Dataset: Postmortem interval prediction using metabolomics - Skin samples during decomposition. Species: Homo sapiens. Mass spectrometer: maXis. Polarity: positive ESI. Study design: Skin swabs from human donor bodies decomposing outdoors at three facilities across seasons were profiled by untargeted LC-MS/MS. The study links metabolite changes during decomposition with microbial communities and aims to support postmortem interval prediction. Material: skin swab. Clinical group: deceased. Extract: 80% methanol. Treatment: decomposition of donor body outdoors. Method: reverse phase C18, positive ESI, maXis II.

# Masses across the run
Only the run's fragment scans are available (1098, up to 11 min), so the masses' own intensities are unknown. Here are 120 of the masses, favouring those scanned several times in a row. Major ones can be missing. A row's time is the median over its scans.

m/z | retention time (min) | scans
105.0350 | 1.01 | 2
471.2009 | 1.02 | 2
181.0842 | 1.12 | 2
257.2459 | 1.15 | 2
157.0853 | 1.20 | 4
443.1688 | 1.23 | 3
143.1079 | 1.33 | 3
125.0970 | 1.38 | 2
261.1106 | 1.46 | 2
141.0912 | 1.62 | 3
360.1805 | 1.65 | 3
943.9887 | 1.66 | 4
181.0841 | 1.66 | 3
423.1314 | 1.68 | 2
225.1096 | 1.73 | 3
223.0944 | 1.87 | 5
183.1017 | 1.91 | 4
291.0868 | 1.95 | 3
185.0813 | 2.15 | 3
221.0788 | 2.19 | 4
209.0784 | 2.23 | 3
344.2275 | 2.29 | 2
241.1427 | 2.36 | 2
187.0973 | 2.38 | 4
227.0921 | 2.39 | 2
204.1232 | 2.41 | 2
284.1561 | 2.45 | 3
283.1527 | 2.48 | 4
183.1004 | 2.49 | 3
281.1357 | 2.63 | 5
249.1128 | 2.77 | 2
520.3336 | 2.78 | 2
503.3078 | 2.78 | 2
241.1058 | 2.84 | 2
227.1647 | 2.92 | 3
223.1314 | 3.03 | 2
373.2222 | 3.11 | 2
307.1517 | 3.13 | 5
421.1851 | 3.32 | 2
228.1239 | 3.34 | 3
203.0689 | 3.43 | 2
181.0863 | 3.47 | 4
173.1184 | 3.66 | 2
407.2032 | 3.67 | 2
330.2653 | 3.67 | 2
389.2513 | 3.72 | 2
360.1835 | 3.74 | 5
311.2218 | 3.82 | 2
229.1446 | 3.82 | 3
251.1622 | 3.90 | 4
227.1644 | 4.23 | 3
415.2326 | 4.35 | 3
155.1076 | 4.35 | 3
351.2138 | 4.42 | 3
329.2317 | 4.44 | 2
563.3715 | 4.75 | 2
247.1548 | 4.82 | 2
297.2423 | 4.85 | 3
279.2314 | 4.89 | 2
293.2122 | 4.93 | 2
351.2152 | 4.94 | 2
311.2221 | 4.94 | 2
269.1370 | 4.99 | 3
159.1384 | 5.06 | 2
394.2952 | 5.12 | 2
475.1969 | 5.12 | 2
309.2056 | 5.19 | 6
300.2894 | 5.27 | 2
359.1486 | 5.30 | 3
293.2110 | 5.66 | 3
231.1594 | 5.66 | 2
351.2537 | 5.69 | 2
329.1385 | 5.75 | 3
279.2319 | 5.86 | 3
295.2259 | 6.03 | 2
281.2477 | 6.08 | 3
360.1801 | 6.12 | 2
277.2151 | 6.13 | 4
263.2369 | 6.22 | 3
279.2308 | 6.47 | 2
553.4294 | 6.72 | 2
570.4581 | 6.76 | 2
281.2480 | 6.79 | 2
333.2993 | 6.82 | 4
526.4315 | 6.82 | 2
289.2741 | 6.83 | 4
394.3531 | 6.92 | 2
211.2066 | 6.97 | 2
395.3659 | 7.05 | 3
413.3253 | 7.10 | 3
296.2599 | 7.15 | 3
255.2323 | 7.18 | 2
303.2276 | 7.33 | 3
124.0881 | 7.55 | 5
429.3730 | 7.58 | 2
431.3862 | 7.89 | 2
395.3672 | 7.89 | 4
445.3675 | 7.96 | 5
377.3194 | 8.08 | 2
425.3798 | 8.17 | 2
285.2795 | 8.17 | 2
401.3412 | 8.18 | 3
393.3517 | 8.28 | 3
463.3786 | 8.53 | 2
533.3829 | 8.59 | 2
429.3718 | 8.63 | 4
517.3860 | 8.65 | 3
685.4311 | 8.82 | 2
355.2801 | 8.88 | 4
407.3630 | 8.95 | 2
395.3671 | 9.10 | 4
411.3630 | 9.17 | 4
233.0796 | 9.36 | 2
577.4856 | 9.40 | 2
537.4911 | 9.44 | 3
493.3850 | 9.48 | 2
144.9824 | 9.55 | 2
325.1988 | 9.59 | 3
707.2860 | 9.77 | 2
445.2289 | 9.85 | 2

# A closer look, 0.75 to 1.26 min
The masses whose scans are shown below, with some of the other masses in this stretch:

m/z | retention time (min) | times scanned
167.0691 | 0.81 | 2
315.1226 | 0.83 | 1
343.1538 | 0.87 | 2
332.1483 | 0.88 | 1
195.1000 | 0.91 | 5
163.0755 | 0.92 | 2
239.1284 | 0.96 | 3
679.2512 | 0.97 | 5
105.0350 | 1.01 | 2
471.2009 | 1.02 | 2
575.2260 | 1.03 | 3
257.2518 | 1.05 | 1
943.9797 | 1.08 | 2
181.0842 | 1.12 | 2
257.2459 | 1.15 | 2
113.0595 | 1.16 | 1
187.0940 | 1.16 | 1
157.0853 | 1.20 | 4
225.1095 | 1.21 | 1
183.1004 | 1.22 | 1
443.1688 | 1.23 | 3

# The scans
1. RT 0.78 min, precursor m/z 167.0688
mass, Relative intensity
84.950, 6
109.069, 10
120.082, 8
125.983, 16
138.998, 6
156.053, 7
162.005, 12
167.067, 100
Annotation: Best ion formula, uncertain: C5H7N6O+. This scan alone may not settle the call.

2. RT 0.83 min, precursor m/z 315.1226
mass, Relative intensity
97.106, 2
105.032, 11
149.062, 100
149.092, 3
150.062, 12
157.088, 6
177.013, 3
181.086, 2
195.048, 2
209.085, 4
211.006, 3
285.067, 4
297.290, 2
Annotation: The ion is C18H19O5+. This scan alone may not settle the call. Some main peaks are unassigned, so the spectrum may be mixed.

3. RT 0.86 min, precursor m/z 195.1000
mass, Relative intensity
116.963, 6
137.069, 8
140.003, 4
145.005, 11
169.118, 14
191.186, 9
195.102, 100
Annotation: Best ion formula, uncertain: C11H15O3+. This scan alone may not settle the call.

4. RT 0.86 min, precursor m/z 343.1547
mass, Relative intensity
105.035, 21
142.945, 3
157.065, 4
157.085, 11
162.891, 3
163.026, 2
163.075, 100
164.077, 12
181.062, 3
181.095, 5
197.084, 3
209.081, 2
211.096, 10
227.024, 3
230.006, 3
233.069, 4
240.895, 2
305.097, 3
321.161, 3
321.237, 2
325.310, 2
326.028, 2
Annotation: Likely Di(propylene glycol) dibenzoate, CC(COCC(C)OC(=O)c1ccccc1)OC(=O)c1ccccc1 (C20H22O5, [M+H]+). This scan alone may not settle the call. Estimated probability 0.79.
Chance of each structure for C20H22O5 [M+H]+:
Di(propylene glycol) dibenzoate, CC(COCC(C)OC(=O)c1ccccc1)OC(=O)c1ccccc1 79%
2-(2-benzoyloxypropoxy)propyl benzoate, CC(COC(=O)c1ccccc1)OCC(C)OC(=O)c1ccccc1 4%
not listed 17%

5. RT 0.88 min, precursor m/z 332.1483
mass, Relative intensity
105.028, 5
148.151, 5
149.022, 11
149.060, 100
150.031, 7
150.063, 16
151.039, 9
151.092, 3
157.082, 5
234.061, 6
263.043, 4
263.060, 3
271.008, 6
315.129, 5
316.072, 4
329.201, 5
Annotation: Best ion formula, uncertain: C18H22NO5+. Estimated probability 0.77.
Chance of each structure for C18H18O5 [M+NH4]+:
Diethylene glycol dibenzoate, O=C(OCCOCCOC(=O)c1ccccc1)c1ccccc1 18%
not listed 82%

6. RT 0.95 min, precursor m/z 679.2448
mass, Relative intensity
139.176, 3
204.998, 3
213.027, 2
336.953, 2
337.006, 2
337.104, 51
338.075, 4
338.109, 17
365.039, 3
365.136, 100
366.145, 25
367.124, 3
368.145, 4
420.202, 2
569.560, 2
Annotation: Tentative formulas, best first: C29H43O18+ 0.34. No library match.

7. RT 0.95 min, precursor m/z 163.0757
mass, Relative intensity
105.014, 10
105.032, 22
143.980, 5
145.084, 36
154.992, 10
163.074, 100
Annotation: Best ion formula, uncertain: C10H11O2+.

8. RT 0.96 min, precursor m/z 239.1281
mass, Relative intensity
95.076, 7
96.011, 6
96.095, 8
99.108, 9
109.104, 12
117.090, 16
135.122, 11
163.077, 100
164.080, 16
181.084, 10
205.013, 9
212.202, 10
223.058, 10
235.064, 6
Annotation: The ion is C13H19O4+. This scan alone may not settle the call. Some main peaks are unassigned, so the spectrum may be mixed.

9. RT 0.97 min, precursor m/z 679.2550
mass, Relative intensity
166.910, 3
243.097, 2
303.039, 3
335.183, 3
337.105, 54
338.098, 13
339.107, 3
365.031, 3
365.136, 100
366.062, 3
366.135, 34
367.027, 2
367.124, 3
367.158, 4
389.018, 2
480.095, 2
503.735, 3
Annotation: Tentative formulas, best first: C26H48O18P+ 0.16. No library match.

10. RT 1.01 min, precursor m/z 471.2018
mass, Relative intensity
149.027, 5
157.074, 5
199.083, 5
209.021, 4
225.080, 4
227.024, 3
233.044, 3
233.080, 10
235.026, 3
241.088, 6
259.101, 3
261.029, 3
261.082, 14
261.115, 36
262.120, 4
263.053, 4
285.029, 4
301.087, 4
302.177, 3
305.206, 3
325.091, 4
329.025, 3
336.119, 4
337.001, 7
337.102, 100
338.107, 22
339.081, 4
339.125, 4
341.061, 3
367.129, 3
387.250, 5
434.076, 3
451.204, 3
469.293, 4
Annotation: C24H32NaO8+; most likely C24H32O8 as [M+Na]+. No structure assigned. This scan alone may not settle the call. Estimated probability 0.71.

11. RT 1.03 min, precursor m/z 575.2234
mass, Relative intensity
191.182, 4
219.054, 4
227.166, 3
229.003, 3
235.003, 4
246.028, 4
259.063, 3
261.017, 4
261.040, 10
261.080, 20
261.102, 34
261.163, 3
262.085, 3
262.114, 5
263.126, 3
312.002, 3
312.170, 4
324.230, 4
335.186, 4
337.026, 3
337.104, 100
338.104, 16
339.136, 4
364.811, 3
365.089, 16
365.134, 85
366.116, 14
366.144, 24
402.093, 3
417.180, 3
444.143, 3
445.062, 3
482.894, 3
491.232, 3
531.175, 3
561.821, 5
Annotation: C31H36NaO9+; most likely C31H36O9 as [M+Na]+. No structure assigned. This scan alone may not settle the call. Estimated probability 0.73.

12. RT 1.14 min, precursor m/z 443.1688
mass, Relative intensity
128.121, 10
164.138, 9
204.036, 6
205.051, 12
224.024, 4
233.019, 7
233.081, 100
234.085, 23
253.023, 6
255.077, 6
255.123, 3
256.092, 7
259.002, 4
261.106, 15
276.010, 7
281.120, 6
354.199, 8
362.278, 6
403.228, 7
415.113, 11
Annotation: The ion is C22H28NaO8+. This scan alone may not settle the call. Estimated probability 0.95.

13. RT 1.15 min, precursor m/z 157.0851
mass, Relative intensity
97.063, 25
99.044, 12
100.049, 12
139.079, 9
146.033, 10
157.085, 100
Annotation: Neutral losses: C2H4O2 to 97.063. C8H13O3+; most likely C8H12O3 as [M+H]+. No structure assigned. Estimated probability 0.79.
Chance of each structure for C8H12O3 [M+H]+:
5,7-dioxooctanal, CC(=O)CC(=O)CCCC=O 16%
4-acetyl-3,5-dimethyloxolan-2-one, CC(=O)C1C(C)OC(=O)C1C 9%
methyl 3-methylidene-5-oxohexanoate, C=C(CC(C)=O)CC(=O)OC 9%
5-(3-oxobutyl)oxolan-2-one, CC(=O)CCC1CCC(=O)O1 6%
not listed 60%

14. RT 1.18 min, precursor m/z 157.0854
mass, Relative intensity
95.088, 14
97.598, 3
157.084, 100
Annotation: Best ion formula, uncertain: C8H13O3+. This scan alone may not settle the call.

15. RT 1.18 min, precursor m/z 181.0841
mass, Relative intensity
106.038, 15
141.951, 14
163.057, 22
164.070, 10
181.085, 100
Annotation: Best ion formula, uncertain: C10H13O3+. This scan alone may not settle the call.

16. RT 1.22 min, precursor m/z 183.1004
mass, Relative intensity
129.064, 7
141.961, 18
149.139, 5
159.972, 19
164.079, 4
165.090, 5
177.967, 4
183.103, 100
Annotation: Neutral losses: H2O to 165.090. Best ion formula, uncertain: C10H15O3+. This scan alone may not settle the call.

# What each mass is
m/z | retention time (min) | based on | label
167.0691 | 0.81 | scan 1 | tentatively C5H7N6O+
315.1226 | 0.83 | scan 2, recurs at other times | probably C18H19O5+ (the spectrum may be mixed) (perhaps background, or a peak's tail)
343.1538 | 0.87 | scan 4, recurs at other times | likely Di(propylene glycol) dibenzoate, C20H22O5 [M+H]+, usually a lab contaminant (perhaps background, or a peak's tail)
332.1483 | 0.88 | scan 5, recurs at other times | tentatively C18H22NO5+ (perhaps background, or a peak's tail)
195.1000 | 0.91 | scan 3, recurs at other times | tentatively C11H15O3+ (perhaps background, or a peak's tail)
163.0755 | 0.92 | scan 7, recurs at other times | tentatively C10H11O2+ (perhaps background, or a peak's tail)
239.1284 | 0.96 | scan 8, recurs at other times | probably C13H19O4+ (the spectrum may be mixed) (perhaps background, or a peak's tail)
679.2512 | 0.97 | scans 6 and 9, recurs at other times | unlabelled (perhaps background, or a peak's tail)
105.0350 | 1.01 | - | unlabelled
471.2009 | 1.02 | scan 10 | probably C24H32O8 [M+Na]+
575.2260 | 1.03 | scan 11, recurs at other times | probably C31H36O9 [M+Na]+ (perhaps background, or a peak's tail)
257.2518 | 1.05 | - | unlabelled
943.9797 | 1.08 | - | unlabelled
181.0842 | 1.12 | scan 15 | tentatively C10H13O3+
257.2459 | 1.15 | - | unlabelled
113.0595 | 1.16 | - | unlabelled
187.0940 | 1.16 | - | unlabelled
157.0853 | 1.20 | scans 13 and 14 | probably C8H12O3 [M+H]+
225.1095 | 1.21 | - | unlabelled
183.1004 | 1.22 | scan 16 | tentatively C10H15O3+
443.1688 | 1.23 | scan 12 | probably C22H28NaO8+